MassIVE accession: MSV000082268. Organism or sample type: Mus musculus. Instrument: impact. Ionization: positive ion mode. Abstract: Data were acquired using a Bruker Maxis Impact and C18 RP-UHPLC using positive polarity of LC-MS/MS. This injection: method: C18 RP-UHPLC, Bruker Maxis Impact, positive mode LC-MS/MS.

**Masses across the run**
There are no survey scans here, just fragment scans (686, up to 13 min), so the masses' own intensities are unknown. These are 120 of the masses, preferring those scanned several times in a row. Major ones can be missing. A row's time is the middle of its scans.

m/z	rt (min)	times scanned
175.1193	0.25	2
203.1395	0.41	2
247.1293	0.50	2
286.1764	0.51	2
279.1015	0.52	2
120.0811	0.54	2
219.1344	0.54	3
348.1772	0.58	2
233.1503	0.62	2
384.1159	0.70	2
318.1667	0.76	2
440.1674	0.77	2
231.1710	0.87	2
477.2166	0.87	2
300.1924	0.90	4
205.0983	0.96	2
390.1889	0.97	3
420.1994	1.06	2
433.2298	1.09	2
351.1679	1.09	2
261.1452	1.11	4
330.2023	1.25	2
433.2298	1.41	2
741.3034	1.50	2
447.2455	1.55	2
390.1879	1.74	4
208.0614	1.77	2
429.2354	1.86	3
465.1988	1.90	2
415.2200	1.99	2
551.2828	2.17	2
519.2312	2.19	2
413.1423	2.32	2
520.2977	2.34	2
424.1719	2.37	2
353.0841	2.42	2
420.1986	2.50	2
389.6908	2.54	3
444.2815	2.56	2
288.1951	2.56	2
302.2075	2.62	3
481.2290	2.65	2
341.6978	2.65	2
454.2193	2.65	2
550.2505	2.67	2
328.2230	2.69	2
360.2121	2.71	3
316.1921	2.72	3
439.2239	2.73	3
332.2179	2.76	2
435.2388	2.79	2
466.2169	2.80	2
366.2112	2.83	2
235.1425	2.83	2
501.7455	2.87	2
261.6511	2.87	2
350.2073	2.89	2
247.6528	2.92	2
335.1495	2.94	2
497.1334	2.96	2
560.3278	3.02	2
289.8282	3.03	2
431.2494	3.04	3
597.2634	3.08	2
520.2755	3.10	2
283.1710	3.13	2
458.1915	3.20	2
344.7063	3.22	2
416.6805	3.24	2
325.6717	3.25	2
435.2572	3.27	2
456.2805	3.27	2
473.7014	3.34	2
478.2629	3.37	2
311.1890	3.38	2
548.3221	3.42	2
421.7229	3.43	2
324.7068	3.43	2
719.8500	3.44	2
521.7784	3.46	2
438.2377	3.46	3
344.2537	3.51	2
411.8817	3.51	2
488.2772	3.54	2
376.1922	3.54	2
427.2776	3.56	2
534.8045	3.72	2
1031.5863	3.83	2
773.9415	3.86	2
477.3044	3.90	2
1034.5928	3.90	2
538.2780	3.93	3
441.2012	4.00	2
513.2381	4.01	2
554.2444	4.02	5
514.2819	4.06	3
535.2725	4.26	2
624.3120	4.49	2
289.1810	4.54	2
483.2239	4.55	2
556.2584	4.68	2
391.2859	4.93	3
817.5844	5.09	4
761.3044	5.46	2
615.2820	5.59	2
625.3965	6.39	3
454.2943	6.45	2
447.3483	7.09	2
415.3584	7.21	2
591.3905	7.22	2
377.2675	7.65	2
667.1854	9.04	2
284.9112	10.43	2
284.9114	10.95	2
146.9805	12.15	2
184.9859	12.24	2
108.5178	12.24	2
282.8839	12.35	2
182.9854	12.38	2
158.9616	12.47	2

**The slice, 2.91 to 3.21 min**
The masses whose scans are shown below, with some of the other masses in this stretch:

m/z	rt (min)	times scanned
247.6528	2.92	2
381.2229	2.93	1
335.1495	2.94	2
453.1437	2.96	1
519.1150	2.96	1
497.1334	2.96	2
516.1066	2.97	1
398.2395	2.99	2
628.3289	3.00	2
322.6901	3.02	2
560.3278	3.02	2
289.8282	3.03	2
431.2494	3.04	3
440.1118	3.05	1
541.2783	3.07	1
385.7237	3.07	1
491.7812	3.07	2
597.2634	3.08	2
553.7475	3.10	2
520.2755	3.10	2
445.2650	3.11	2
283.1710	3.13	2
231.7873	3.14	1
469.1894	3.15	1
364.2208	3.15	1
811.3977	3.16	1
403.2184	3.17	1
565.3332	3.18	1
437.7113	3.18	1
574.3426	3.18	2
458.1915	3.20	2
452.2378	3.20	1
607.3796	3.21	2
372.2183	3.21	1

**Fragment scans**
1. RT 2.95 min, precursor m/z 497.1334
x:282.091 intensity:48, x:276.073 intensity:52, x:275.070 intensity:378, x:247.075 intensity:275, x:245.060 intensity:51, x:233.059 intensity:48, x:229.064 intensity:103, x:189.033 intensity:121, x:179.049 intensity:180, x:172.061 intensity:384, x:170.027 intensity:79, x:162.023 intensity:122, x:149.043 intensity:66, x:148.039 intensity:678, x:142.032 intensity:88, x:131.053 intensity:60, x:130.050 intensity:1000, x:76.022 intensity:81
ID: Ion C20H25N4O9S+, likely [M+H]+ of C20H24N4O9S; structure open. Confidence 0.81.
Peaks: 282.091 C12H16N3O3S+; 172.061 C7H10NO4+; 170.027 C7H8NO2S+; 162.023 C5H8NO3S+; 148.039 C8H6NO2+; 142.032 C6H8NOS+; 130.050 C5H8NO3+; 76.022 C2H6NS+
Ranked candidates for C20H24N4O9S [M+H]+: CC(=O)NC(CCC(=O)NC(CSC(=O)c1ccccc1NC=O)C(=O)NCC(=O)O)C(=O)O (in silico), p=10%; none of these, p=90%

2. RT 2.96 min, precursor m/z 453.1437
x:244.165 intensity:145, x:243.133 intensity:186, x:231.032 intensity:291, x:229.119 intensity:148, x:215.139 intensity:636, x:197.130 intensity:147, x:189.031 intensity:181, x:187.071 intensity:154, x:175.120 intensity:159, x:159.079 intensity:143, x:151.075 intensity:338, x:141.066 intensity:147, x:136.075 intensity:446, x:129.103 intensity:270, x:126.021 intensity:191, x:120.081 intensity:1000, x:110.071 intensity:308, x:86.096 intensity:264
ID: Fragments with one fitting formula: 141.066 C6H9N2O2+, 86.096 C5H12N+. No confident formula. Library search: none.

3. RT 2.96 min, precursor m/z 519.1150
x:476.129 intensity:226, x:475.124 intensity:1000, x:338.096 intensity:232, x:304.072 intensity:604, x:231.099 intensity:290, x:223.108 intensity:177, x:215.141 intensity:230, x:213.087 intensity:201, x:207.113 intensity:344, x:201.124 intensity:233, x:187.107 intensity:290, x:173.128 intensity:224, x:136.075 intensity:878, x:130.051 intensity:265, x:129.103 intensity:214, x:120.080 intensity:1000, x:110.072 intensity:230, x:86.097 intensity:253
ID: Comes out with scan 1, and together they fit one molecule, C20H24N4O9S, as [M+H]+ there and [M+Na]+ here. So this ion is probably C20H24N4NaO9S+.
Peaks: 475.124 C19H24N4NaO7S+ loss of CO2; 223.108 C11H15N2O3+; 213.087 C9H13N2O4+; 207.113 C11H15N2O2+; 201.124 C9H17N2O3+; 187.107 C8H15N2O3+; 173.128 C8H17N2O2+; 136.075 C8H10NO+; 130.051 C5H8NO3+; 110.072 C5H8N3+; 86.097 C5H12N+

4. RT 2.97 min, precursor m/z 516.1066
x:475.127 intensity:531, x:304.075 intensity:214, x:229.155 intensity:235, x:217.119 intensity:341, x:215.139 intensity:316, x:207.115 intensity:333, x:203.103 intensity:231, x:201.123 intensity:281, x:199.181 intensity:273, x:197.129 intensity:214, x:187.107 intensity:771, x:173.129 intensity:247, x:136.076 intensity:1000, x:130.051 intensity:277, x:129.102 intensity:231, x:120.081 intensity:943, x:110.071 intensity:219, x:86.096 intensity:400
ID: Fragments with one fitting formula: 130.051 C5H8NO3+, 86.096 C5H12N+. No confident formula. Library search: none.

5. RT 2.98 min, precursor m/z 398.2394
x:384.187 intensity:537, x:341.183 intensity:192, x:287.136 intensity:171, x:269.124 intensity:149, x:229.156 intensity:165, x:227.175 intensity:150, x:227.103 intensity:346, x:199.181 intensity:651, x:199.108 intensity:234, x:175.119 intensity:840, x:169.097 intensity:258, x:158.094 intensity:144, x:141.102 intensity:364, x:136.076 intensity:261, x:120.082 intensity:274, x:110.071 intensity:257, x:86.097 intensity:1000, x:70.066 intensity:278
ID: Fragments with one fitting formula: 110.071 C5H8N3+, 86.097 C5H12N+, 70.066 C4H8N+. No confident formula. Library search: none.

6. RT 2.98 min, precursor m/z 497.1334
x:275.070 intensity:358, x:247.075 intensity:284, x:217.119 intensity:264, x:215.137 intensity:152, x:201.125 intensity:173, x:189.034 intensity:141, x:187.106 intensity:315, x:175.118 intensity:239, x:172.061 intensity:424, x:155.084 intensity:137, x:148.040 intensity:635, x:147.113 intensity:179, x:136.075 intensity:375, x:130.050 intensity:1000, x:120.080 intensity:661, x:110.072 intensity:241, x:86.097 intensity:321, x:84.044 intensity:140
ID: Best ion formula, uncertain: C20H25N4O9S+. Confidence 0.65.
Peaks: 217.119 C9H17N2O4+; 201.125 C9H17N2O3+; 175.118 C6H15N4O2+; 172.061 C7H10NO4+; 148.040 C8H6NO2+; 147.113 C6H15N2O2+; 130.050 C5H8NO3+; 110.072 C5H8N3+; 86.097 C5H12N+; 84.044 C4H6NO+

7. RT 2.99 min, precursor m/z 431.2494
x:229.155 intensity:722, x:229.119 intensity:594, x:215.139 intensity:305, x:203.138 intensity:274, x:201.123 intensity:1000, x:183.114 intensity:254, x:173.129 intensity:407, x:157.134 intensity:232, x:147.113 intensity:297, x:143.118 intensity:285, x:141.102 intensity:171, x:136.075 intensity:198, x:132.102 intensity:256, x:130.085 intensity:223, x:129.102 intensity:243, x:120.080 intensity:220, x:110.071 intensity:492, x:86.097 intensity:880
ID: Ion C19H35N4O7+, likely [M+H]+ of C19H34N4O7; structure open. Confidence 0.85.
Peaks: 229.155 C11H21N2O3+; 229.119 C10H17N2O4+; 215.139 C10H19N2O3+; 203.138 C9H19N2O3+; 201.123 C9H17N2O3+; 183.114 C9H15N2O2+; 173.129 C8H17N2O2+; 157.134 C8H17N2O+; 147.113 C6H15N2O2+; 143.118 C7H15N2O+; 141.102 C7H13N2O+; 136.075 C8H10NO+; 132.102 C6H14NO2+; 110.071 C5H8N3+; 86.097 C5H12N+

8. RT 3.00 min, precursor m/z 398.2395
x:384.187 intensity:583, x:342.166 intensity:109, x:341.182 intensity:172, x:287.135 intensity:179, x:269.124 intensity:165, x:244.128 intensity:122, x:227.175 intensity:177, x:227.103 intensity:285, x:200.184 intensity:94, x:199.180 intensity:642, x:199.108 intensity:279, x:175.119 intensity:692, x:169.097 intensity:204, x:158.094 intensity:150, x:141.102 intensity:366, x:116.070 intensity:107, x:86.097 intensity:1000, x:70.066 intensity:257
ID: Fragments with one fitting formula: 116.070 C5H10NO2+, 86.097 C5H12N+, 70.066 C4H8N+. No confident formula. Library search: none.

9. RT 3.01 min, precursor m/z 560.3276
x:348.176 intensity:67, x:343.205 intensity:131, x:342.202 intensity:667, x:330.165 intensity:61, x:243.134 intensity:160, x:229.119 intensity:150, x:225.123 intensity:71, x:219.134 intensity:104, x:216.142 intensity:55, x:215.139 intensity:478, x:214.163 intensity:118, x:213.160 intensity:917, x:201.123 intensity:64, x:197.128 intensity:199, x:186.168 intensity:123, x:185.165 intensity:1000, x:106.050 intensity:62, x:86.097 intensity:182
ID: Tentatively CCC(C)C(NC(=O)C(NC(=O)C(CC(C)C)NC(=O)C(N)CCC(=O)O)C(C)C)C(=O)NC(CO)C(=O)O or a related isomer (C25H45N5O9, [M+H]+). Confidence 0.52.
Peaks: 348.176 C14H26N3O7+; 342.202 C16H28N3O5+; 243.134 C11H19N2O4+; 229.119 C10H17N2O4+; 225.123 C11H17N2O3+; 219.134 C9H19N2O4+; 215.139 C10H19N2O3+; 213.160 C11H21N2O2+; 201.123 C9H17N2O3+; 197.128 C10H17N2O2+; 185.165 C10H21N2O+; 106.050 C3H8NO3+; 86.097 C5H12N+

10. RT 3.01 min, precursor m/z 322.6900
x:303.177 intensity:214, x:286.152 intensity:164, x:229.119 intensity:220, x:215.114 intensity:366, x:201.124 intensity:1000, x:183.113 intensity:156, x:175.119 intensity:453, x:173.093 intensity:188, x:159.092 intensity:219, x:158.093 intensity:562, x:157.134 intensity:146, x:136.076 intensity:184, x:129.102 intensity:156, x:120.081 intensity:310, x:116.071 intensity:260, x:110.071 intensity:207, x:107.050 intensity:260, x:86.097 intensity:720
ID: Fragments with one fitting formula: 116.071 C5H10NO2+, 110.071 C5H8N3+, 107.050 C7H7O+, 86.097 C5H12N+. No confident formula. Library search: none.

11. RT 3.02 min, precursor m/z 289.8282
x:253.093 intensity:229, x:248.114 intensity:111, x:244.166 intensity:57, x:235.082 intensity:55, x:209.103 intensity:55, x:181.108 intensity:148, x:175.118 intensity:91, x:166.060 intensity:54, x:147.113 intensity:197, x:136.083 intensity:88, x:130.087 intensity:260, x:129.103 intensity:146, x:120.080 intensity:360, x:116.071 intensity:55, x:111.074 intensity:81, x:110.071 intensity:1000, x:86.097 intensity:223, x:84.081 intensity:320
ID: Fragments with one fitting formula: 86.097 C5H12N+, 84.081 C5H10N+. No confident formula. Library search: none.

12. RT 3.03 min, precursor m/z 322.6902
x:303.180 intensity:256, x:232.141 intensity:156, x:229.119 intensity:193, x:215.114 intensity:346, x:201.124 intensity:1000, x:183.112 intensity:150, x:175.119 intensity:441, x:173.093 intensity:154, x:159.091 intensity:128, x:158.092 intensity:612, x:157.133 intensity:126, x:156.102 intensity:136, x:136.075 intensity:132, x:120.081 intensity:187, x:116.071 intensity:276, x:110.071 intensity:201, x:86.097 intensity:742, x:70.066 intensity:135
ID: Fragments with one fitting formula: 116.071 C5H10NO2+, 86.097 C5H12N+, 70.066 C4H8N+. No confident formula. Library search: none.

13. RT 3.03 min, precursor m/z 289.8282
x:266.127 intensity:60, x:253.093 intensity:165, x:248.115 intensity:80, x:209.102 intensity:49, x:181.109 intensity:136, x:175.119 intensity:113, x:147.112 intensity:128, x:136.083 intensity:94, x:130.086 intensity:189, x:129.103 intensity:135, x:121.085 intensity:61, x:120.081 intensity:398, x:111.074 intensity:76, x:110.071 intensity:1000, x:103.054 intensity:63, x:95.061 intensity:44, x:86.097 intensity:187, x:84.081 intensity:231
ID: Fragments with one fitting formula: 86.097 C5H12N+, 84.081 C5H10N+. No confident formula. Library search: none.

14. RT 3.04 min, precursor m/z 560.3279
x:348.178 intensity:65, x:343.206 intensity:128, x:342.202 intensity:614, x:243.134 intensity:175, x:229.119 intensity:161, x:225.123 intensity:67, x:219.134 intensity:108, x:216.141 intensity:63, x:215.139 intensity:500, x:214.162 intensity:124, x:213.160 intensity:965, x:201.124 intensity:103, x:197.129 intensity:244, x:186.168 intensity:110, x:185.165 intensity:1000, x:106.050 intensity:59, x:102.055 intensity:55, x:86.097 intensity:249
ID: Tentatively CCC(C)C(NC(=O)C(NC(=O)C(CC(C)C)NC(=O)C(N)CCC(=O)O)C(C)C)C(=O)NC(CO)C(=O)O or a related isomer (C25H45N5O9, [M+H]+). Confidence 0.52.
Peaks: 348.178 C14H26N3O7+; 342.202 C16H28N3O5+; 243.134 C11H19N2O4+; 229.119 C10H17N2O4+; 219.134 C9H19N2O4+; 215.139 C10H19N2O3+; 213.160 C11H21N2O2+; 201.124 C9H17N2O3+; 197.129 C10H17N2O2+; 185.165 C10H21N2O+; 106.050 C3H8NO3+; 102.055 C4H8NO2+; 86.097 C5H12N+

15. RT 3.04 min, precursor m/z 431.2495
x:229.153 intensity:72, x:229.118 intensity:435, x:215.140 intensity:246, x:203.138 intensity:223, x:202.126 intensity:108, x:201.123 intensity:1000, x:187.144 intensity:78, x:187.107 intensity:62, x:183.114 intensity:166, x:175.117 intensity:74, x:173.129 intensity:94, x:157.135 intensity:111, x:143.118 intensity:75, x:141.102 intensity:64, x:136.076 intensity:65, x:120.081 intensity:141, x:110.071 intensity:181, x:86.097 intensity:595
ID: Ion C19H35N4O7+, likely [M+H]+ of C19H34N4O7; structure open. Confidence 0.87.
Peaks: 229.118 C10H17N2O4+; 215.140 C10H19N2O3+; 201.123 C9H17N2O3+; 187.144 C9H19N2O2+; 187.107 C8H15N2O3+; 183.114 C9H15N2O2+; 173.129 C8H17N2O2+; 157.135 C8H17N2O+; 143.118 C7H15N2O+; 141.102 C7H13N2O+; 136.076 C8H10NO+; 110.071 C5H8N3+; 86.097 C5H12N+

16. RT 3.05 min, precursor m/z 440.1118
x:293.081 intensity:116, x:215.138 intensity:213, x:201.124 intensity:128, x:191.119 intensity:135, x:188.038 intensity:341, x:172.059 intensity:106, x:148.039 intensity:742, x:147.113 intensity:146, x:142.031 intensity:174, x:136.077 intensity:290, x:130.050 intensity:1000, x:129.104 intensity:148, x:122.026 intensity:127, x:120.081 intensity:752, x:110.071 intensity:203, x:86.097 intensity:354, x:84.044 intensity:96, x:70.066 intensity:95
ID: Fragments with one fitting formula: 136.077 C8H10NO+, 130.050 C5H8NO3+, 110.071 C5H8N3+, 86.097 C5H12N+, 84.044 C4H6NO+, 70.066 C4H8N+. No confident formula. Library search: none.

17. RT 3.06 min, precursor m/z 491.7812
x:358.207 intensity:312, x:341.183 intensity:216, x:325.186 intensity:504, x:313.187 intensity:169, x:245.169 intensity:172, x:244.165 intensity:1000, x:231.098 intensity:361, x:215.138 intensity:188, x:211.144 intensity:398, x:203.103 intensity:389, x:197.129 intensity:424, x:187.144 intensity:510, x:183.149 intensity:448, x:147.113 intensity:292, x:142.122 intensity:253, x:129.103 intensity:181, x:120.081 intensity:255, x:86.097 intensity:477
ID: Fragments with one fitting formula: 147.113 C6H15N2O2+, 86.097 C5H12N+. No confident formula. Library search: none.

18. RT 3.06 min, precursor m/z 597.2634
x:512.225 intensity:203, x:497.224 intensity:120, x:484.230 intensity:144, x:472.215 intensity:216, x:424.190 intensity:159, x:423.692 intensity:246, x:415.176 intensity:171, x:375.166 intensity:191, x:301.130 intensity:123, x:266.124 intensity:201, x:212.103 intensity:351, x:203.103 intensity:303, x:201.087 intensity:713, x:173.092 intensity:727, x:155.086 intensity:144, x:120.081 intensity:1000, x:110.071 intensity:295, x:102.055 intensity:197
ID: Fragments with one fitting formula: 155.086 C12H11+, 110.071 C5H8N3+, 102.055 C4H8NO2+. No confident formula. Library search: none.

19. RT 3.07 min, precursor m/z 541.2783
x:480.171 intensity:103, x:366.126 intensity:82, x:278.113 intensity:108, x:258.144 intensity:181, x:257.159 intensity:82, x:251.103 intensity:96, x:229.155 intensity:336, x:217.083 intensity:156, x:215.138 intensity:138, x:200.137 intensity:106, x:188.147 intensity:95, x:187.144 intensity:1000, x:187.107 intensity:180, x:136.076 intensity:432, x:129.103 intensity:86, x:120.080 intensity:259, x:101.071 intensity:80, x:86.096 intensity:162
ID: Fragments with one fitting formula: 101.071 C4H9N2O+, 86.096 C5H12N+. No confident formula. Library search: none.

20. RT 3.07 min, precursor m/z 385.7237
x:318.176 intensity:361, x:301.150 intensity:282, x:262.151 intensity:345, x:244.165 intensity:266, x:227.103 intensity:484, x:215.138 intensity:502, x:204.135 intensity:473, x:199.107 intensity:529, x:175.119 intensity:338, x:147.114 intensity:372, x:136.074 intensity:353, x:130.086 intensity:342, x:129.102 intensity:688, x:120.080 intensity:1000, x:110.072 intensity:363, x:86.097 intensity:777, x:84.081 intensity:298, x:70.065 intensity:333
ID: Fragments with one fitting formula: 86.097 C5H12N+, 84.081 C5H10N+, 70.065 C4H8N+. No confident formula. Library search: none.

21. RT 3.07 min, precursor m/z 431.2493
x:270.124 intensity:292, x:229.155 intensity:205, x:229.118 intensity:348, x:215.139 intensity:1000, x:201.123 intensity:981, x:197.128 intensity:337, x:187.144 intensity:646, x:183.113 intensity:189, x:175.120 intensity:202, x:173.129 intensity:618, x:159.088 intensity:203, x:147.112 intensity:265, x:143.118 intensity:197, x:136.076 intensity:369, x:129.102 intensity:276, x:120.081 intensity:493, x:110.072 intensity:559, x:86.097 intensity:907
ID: Ion C19H35N4O7+, likely [M+H]+ of C19H34N4O7; structure open. A better scan would help confirm this. Confidence 0.80.
Peaks: 229.155 C11H21N2O3+; 229.118 C10H17N2O4+; 215.139 C10H19N2O3+; 201.123 C9H17N2O3+; 197.128 C10H17N2O2+; 187.144 C9H19N2O2+; 183.113 C9H15N2O2+; 175.120 C6H15N4O2+; 173.129 C8H17N2O2+; 159.088 C5H11N4O2+; 143.118 C7H15N2O+; 136.076 C8H10NO+; 110.072 C5H8N3+; 86.097 C5H12N+

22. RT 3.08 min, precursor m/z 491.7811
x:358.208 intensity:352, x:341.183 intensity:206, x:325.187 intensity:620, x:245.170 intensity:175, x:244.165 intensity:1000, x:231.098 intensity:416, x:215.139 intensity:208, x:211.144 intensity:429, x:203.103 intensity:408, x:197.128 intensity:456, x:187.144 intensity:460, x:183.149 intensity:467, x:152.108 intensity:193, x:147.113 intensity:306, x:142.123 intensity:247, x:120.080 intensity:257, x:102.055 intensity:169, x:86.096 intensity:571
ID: Fragments with one fitting formula: 152.108 C9H14NO+, 147.113 C6H15N2O2+, 102.055 C4H8NO2+, 86.096 C5H12N+. No confident formula. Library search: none.

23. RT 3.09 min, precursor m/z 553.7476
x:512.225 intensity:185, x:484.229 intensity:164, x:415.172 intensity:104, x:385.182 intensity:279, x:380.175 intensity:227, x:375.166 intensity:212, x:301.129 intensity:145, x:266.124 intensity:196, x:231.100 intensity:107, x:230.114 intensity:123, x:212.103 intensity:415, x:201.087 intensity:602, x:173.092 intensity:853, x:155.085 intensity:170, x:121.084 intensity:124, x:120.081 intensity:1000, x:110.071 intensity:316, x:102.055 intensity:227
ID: Fragments with one fitting formula: 173.092 C7H13N2O3+, 155.085 C12H11+, 110.071 C5H8N3+, 102.055 C4H8NO2+. No confident formula. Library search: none.

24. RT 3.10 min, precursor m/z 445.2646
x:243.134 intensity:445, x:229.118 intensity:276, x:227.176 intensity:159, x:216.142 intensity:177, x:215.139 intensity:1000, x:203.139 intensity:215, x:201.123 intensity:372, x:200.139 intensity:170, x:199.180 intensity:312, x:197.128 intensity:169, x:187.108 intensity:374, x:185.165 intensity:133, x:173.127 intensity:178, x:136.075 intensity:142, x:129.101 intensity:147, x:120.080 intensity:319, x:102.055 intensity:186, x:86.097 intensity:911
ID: Ion C20H37N4O7+, likely [M+H]+ of C20H36N4O7; structure open. Confidence 0.83.
Peaks: 243.134 C11H19N2O4+; 229.118 C10H17N2O4+; 227.176 C12H23N2O2+; 215.139 C10H19N2O3+; 203.139 C9H19N2O3+; 201.123 C9H17N2O3+; 200.139 C9H18N3O2+; 199.180 C11H23N2O+; 197.128 C10H17N2O2+; 187.108 C8H15N2O3+; 185.165 C10H21N2O+; 136.075 C8H10NO+; 102.055 C4H8NO2+; 86.097 C5H12N+

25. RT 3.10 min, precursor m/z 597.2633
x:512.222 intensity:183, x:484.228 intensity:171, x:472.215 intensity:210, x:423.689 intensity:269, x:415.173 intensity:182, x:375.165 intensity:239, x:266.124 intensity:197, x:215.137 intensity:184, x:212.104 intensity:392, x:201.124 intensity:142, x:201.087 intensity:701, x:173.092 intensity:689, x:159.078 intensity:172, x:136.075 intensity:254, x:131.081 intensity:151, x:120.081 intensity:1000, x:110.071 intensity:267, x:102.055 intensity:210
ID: Fragments with one fitting formula: 131.081 C5H11N2O2+, 110.071 C5H8N3+, 102.055 C4H8NO2+. No confident formula. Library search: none.

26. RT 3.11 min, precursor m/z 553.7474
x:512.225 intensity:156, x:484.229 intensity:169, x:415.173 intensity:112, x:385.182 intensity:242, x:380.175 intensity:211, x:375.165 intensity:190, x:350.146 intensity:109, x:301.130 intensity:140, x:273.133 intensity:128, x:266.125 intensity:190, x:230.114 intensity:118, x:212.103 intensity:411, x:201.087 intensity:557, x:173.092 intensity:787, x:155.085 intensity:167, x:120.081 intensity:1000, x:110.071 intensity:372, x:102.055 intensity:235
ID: Fragments with one fitting formula: 173.092 C7H13N2O3+, 102.055 C4H8NO2+. No confident formula. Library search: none.

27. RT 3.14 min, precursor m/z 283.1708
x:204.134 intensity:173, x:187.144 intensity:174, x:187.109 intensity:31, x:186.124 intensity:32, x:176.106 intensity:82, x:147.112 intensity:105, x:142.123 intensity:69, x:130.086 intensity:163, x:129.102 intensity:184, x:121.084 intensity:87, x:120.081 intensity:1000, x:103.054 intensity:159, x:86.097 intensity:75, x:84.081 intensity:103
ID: Fragments with one fitting formula: 103.054 C8H7+. No confident formula. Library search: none.

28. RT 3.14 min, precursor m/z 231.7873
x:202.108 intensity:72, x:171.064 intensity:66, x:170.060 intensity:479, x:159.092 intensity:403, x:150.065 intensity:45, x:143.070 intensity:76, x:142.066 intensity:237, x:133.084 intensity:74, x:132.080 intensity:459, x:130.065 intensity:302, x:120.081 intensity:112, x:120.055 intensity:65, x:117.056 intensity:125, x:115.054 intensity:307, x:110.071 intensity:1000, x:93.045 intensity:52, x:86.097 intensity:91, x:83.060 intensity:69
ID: No confident formula. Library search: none.

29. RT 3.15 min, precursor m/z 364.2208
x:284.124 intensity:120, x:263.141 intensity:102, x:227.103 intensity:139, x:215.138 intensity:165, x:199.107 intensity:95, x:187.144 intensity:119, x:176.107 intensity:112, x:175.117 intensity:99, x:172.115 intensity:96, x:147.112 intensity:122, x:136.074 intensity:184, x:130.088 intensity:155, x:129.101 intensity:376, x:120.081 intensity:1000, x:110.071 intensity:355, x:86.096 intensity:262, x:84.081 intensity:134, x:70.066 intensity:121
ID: Ion C17H31N3NaO4+, likely [M+Na]+ of C17H31N3O4; structure open. This ion alone may not settle the call. Confidence 0.91.
Peaks: 263.141 C14H19N2O3+; 227.103 C10H15N2O4+; 215.138 C8H20N2NaO3+; 199.107 C9H15N2O3+; 187.144 C9H19N2O2+; 176.107 C11H14NO+; 136.074 C6H11NNaO+; 130.088 C6H12NO2+; 110.071 C5H8N3+; 86.096 C5H12N+; 84.081 C5H10N+; 70.066 C4H8N+

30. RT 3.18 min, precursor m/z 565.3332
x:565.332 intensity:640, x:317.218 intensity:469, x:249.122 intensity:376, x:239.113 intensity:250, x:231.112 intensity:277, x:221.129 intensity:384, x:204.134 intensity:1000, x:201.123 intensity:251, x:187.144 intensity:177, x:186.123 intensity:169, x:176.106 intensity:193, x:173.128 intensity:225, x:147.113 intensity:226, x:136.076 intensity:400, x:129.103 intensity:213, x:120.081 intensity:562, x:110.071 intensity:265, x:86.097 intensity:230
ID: Ion C27H45N6O7+, likely [M+H]+ of C27H44N6O7; structure open. Confidence 0.97. Class: Polypeptides.
Peaks: 565.332 C27H45N6O7+ (precursor); 317.218 C14H29N4O4+; 239.113 C9H19O7+; 221.129 C12H17N2O2+; 204.134 C8H18N3O3+; 201.123 C9H17N2O3+; 187.144 C9H19N2O2+; 173.128 C8H17N2O2+; 147.113 C6H15N2O2+; 136.076 C8H10NO+; 110.071 C5H8N3+; 86.097 C5H12N+
Ranked candidates for C27H44N6O7 [M+H]+: CC(C)CC(NC(=O)C(NC(=O)C(N)Cc1ccccc1)C(C)O)C(=O)NCC(=O)NC(CCCCN)C(=O)O (in silico), p=13%; CCC(C)C(NC(=O)C(NC(=O)C(N)Cc1ccccc1)C(C)O)C(=O)NCC(=O)NC(CCCCN)C(=O)O (in silico), p=6%; none of these, p=81%

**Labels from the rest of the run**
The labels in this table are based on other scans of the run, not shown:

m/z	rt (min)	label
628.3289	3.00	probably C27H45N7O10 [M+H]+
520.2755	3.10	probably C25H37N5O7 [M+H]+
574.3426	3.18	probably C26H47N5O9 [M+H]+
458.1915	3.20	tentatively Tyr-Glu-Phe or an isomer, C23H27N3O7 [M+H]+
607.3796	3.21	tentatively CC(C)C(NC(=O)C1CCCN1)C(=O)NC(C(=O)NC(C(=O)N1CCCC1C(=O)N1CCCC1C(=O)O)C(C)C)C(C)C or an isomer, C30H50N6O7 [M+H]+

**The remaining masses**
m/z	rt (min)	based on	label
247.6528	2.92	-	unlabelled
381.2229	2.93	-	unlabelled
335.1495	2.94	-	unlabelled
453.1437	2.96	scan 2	unlabelled
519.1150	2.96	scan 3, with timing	probably [M+Na]+ of the molecule that gives 497.1334 (C20H24N4O9S)
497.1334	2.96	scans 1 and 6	probably C20H24N4O9S [M+H]+
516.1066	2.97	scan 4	unlabelled
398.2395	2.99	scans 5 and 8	unlabelled
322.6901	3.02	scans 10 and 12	unlabelled
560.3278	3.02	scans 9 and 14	tentatively CCC(C)C(NC(=O)C(NC(=O)C(CC(C)C)NC(=O)C(N)CCC(=O)O)C(C)C)C(=O)NC(CO)C(=O)O or an isomer, C25H45N5O9 [M+H]+
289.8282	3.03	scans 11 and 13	unlabelled
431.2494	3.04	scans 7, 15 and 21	probably C19H34N4O7 [M+H]+
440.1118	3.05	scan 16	unlabelled
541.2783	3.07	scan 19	unlabelled
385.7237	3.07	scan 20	unlabelled
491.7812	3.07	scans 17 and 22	unlabelled
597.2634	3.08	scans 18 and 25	unlabelled
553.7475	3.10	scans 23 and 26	unlabelled
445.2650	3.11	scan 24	probably C20H36N4O7 [M+H]+
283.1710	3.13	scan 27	unlabelled
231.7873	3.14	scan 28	unlabelled
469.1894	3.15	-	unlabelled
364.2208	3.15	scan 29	probably C17H31N3O4 [M+Na]+
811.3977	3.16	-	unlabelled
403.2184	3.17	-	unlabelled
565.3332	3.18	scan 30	probably C27H44N6O7 [M+H]+
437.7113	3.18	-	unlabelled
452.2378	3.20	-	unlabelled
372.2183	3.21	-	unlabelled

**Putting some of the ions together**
- At 2.96 min, 2 masses probably come from one molecule, C20H24N4O9S: 497.1334 [M+H]+ and 519.1150 [M+Na]+.